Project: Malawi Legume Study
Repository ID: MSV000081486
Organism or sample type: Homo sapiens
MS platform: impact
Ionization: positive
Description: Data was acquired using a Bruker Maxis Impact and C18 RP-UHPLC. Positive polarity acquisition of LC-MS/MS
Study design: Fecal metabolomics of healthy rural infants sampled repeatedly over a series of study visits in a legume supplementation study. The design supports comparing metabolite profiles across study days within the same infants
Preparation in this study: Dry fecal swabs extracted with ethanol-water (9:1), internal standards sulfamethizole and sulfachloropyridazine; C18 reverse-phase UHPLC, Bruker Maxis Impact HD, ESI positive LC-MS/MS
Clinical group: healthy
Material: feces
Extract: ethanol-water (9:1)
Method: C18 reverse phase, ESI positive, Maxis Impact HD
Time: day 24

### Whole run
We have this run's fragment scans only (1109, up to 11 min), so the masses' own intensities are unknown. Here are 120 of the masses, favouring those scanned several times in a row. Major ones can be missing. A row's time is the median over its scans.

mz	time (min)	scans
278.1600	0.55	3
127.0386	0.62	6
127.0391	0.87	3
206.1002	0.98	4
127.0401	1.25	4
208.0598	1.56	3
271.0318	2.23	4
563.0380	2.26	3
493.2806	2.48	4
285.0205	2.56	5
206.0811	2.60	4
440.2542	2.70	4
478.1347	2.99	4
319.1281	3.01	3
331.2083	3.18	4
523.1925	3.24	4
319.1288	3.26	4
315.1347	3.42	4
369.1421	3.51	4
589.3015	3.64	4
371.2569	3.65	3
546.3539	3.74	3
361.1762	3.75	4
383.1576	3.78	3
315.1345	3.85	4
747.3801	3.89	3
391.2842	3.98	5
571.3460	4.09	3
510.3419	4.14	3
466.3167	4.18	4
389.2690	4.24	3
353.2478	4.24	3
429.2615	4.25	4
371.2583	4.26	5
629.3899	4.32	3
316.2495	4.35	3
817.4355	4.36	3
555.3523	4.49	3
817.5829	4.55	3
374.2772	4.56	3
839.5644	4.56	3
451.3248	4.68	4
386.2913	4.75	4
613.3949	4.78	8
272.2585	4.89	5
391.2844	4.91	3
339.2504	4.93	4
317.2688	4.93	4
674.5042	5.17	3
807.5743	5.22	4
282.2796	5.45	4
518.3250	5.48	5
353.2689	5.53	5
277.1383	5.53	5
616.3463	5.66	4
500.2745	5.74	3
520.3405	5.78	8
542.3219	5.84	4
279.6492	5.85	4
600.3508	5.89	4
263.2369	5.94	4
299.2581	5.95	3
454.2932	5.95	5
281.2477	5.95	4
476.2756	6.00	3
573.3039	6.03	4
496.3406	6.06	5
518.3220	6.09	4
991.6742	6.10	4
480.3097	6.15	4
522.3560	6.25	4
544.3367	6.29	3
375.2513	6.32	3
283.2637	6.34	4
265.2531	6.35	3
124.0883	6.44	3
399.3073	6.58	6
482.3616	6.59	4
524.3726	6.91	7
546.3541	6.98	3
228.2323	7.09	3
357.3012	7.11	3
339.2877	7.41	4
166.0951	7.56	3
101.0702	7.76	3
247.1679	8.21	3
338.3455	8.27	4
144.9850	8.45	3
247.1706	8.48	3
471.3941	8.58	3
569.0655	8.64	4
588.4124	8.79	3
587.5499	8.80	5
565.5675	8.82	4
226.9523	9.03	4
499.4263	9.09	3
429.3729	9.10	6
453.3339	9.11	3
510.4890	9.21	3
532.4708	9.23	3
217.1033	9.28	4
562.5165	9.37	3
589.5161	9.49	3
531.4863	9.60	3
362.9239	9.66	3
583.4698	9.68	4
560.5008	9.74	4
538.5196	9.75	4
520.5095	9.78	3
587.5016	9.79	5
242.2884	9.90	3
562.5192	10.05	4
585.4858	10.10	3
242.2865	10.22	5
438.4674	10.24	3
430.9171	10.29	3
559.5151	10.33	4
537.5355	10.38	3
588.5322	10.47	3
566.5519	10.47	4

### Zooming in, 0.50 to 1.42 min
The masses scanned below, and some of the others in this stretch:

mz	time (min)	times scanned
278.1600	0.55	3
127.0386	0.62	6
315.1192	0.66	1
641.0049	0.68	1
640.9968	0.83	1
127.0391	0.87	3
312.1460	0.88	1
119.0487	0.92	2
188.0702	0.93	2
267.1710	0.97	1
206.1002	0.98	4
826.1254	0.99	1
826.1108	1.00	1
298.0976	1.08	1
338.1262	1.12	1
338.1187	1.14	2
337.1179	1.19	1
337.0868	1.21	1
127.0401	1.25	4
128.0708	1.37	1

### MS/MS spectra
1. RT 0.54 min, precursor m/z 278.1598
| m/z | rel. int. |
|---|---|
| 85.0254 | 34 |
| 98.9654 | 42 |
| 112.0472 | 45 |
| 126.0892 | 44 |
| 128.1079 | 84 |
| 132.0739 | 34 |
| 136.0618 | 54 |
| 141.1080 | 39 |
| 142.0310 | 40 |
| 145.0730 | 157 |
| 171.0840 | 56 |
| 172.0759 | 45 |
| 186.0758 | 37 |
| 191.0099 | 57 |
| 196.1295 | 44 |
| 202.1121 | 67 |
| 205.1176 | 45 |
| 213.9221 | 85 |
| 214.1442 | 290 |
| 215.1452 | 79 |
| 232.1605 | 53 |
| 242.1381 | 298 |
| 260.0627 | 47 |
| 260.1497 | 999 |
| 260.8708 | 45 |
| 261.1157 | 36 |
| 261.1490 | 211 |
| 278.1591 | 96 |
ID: Likely formula C12H23NO6 ([M+H]+, ion C12H24NO6+). Estimated probability 0.72. Likely class: Carboxylic acids and derivatives. A better scan would help confirm this.
Annotated peaks: 214.1442 C11H20NO3+ (loss of CH2O2 + H2O); 242.1381 C12H20NO4+ (loss of 2 H2O); 260.1497 C12H22NO5+ (loss of H2O); 278.1591 precursor

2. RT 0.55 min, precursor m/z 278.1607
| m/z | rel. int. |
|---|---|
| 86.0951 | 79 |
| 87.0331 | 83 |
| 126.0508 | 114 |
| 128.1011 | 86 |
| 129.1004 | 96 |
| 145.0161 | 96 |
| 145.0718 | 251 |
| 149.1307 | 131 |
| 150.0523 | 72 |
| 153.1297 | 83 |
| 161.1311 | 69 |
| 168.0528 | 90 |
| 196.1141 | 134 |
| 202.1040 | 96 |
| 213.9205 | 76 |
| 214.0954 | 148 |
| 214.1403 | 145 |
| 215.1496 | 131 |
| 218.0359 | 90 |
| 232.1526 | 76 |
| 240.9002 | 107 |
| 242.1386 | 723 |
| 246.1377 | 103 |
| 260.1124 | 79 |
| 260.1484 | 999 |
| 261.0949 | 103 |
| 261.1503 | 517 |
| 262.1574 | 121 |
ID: Composition C12H24NO6+; not identified further. A better scan would help confirm this.

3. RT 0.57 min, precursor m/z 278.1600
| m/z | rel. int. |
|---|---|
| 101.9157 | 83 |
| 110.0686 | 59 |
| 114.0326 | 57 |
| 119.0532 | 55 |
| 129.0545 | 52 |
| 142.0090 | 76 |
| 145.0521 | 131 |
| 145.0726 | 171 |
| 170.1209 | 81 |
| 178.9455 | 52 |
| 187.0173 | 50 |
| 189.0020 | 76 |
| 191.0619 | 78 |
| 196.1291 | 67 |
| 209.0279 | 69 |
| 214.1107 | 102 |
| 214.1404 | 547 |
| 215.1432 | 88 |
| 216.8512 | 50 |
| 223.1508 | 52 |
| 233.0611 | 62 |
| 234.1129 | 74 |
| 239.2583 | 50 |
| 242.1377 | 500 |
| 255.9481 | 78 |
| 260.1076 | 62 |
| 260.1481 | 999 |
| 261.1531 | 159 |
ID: Likely formula C12H23NO6 ([M+H]+, ion C12H24NO6+). Estimated probability 0.79.
Possible structures for C12H23NO6 [M+H]+ (probability): O=C(O)CCCCCN1CC(O)C(O)C(O)C1CO: 0.23; not listed: 0.77
Annotated peaks: 129.0545 C6H9O3+; 145.0521 C9H7NO+•; 242.1377 C12H20NO4+ (loss of 2 H2O); 260.1481 C12H22NO5+ (loss of H2O)

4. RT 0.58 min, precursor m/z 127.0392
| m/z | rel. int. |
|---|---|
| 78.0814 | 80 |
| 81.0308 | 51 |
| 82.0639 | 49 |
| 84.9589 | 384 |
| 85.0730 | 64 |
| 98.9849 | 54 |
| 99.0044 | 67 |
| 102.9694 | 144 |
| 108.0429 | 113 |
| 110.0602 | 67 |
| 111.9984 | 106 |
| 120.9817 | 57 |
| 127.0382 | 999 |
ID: Tentative composition C6H7O3+. A better scan would help confirm this.

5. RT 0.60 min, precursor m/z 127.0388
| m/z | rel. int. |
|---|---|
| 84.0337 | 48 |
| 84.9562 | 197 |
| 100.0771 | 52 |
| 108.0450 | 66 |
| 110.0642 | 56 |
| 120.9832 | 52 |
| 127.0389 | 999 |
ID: Tentative composition C6H7O3+. A better scan would help confirm this.

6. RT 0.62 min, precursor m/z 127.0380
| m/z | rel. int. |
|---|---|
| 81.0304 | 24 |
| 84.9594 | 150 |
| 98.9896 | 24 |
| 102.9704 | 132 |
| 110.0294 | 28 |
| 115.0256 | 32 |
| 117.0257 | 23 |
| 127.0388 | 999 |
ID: Reads as inorganic or metal-containing ion. A better scan would help confirm this. Estimated probability 0.78.

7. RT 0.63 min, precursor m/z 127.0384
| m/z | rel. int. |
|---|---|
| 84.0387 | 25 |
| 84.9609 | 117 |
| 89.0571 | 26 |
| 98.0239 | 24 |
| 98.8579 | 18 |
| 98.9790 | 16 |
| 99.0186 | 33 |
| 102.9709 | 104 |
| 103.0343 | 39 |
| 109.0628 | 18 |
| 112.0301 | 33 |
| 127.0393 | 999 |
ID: Tentative composition C6H7O3+. A better scan would help confirm this.

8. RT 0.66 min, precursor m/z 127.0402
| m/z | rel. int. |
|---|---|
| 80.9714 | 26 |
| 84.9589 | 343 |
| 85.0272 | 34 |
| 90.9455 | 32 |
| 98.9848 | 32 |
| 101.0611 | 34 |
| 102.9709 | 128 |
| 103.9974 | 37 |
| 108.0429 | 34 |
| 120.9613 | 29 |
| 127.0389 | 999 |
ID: Reads as inorganic or metal-containing ion. A better scan would help confirm this. Estimated probability 0.59.

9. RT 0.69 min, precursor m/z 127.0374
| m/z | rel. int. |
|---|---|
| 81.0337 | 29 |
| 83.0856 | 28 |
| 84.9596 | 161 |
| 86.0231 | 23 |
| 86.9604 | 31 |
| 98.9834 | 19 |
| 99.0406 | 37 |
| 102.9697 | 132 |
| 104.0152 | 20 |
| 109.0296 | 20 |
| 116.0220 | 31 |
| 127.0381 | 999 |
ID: Reads as inorganic or metal-containing ion. A better scan would help confirm this. Estimated probability 0.66.

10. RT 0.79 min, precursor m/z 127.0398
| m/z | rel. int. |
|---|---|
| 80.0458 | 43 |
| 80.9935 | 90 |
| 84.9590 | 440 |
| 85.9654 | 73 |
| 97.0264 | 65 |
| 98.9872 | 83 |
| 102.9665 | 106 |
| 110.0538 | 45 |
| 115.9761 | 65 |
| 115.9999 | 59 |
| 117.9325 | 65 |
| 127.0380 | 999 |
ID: Reads as inorganic or metal-containing ion. A better scan would help confirm this. Estimated probability 0.76.

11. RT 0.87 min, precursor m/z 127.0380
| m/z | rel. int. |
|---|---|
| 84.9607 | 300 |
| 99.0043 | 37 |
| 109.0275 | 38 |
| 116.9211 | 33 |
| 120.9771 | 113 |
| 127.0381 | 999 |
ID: Reads as inorganic or metal-containing ion. A better scan would help confirm this. Estimated probability 0.78.

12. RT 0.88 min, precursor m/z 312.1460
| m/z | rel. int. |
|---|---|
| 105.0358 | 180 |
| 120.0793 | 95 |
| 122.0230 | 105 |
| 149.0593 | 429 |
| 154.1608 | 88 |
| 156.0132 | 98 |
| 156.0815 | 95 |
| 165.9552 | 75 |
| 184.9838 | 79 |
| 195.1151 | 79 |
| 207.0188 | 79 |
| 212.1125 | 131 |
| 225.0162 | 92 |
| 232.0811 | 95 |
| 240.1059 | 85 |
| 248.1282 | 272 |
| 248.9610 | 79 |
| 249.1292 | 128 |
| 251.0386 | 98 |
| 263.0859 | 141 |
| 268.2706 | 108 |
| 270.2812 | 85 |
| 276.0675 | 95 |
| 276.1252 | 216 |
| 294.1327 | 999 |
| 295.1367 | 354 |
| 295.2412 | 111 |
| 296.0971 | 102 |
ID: Precursor loses 2 H2O to 276.1252. By mass alone: 122.0230 C6H4NO2+.

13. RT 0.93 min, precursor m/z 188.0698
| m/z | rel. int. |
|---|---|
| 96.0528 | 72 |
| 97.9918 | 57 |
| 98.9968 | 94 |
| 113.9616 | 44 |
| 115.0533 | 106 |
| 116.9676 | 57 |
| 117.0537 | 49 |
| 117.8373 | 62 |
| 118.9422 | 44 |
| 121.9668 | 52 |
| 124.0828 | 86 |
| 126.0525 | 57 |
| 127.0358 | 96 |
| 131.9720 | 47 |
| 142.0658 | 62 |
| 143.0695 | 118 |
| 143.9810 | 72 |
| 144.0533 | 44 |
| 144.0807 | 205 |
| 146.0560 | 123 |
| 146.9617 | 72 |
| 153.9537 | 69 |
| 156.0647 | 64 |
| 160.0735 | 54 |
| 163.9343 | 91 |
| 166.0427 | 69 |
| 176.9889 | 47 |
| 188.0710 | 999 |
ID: Composition C11H10NO2+; not identified further. A better scan would help confirm this.

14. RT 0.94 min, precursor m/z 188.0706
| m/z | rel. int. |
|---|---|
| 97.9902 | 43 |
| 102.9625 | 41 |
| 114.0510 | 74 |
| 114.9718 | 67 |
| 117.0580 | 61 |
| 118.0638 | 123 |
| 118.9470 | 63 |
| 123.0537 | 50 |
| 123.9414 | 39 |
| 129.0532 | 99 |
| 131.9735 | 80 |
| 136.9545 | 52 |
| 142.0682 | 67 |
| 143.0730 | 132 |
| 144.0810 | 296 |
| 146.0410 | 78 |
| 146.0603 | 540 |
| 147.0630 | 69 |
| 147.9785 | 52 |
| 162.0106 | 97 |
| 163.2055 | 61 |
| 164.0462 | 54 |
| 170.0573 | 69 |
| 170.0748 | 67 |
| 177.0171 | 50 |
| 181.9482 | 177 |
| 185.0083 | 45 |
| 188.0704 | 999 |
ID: Composition C11H10NO2+; not identified further.

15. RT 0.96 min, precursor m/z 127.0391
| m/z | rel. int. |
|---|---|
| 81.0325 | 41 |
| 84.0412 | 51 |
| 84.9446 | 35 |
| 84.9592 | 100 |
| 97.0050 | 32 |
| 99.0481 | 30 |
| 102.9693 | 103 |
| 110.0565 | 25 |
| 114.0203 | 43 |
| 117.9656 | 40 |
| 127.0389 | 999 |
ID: Tentative composition C6H7O3+.

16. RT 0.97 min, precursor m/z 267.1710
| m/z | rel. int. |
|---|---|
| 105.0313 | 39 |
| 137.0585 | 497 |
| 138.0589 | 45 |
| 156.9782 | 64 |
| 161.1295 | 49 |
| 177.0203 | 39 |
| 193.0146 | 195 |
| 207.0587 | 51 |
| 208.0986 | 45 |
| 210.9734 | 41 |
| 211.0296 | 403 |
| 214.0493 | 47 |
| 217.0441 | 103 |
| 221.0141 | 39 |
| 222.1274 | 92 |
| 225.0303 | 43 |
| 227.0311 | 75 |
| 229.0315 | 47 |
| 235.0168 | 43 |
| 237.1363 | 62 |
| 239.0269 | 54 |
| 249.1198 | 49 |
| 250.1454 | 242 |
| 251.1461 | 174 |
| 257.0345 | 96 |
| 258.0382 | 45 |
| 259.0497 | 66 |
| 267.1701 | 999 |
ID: Composition C14H23N2O3+; not identified further. A better scan would help confirm this.

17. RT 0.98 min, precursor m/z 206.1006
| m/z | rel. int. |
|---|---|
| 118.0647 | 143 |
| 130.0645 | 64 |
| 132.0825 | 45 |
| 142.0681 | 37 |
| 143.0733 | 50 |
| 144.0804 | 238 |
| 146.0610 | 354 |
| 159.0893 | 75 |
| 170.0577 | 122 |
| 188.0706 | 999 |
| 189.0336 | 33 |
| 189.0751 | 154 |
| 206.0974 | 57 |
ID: By mass alone: 144.0804 C10H10N+, 130.0645 C9H8N+, 118.0647 C8H8N+.

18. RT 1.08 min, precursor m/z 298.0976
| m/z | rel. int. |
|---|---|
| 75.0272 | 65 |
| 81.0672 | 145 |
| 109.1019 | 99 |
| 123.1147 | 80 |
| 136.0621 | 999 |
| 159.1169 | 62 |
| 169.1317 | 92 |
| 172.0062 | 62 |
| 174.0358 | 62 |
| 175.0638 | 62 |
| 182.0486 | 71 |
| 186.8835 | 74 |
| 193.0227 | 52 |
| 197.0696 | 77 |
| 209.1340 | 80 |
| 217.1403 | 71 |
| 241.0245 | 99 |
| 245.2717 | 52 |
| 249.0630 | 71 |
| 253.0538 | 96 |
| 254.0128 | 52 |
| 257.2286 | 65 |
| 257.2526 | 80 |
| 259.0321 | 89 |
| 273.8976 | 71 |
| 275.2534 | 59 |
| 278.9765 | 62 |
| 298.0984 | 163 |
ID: [M+H]+ of C11H15N5O3S; best candidate, uncertain: 5'-methylthioadenosine, CSCC1OC(n2cnc3c(N)ncnc32)C(O)C1O. A better scan would help confirm this. Estimated probability 0.52.
Possible structures for C11H15N5O3S [M+H]+ (probability): 5'-methylthioadenosine, CSCC1OC(n2cnc3c(N)ncnc32)C(O)C1O: 0.52; CSC1C(O)C(CO)OC1n1cnc2c(N)ncnc21: 0.12; CC1(n2cnc3c(N)ncnc32)OC(CO)C(O)C1S: 0.05; not listed: 0.31
Annotated peaks: 75.0272 C3H7S+; 109.1019 C8H13+; 136.0621 C5H6N5+; 172.0062 C6H6NO3S+; 175.0638 C5H11N4OS+; 182.0486 C6H8N5S+; 298.0984 precursor

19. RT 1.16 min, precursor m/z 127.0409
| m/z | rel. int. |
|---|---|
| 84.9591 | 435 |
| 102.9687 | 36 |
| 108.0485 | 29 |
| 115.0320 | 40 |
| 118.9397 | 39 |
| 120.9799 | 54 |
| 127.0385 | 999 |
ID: Reads as inorganic or metal-containing ion. A better scan would help confirm this. Estimated probability 0.75.

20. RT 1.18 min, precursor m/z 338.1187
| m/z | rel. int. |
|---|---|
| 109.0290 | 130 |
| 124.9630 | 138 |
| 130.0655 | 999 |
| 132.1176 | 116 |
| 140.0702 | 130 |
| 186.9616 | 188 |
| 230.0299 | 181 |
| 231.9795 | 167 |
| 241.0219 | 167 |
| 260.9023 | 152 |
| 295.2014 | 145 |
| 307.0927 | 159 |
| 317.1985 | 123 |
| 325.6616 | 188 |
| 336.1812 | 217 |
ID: By mass alone: 140.0702 C7H10NO2+, 130.0655 C9H8N+.

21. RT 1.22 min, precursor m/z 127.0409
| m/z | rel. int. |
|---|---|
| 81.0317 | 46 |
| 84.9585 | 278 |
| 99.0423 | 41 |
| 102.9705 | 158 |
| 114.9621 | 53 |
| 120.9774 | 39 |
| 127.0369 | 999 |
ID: Reads as inorganic or metal-containing ion. Estimated probability 0.80.

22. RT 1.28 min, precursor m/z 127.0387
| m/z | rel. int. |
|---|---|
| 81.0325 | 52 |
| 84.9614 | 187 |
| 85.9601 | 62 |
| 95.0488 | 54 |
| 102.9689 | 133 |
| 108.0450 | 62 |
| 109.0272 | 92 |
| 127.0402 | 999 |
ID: Tentative composition C6H7O3+.

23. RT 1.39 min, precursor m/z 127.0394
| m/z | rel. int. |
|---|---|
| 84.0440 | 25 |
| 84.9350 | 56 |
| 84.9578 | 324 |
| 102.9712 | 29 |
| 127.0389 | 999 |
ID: Reads as inorganic or metal-containing ion. Estimated probability 0.80.

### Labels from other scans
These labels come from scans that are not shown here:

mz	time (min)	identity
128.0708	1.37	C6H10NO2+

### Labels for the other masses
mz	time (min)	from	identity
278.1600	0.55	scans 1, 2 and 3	probably C12H23NO6 [M+H]+
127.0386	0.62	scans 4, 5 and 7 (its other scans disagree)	tentatively C6H7O3+
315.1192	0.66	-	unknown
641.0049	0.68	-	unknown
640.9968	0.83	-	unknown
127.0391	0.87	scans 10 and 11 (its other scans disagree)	probably an inorganic or metal-containing ion
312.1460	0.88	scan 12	unknown
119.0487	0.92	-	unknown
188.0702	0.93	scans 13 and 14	probably C11H10NO2+
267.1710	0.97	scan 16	probably C14H23N2O3+
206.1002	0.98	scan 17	unknown
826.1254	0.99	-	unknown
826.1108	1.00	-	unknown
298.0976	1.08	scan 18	tentatively 5'-methylthioadenosine, C11H15N5O3S [M+H]+
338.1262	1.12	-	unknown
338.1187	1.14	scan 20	unknown
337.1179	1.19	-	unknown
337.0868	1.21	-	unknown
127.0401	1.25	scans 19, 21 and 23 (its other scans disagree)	probably an inorganic or metal-containing ion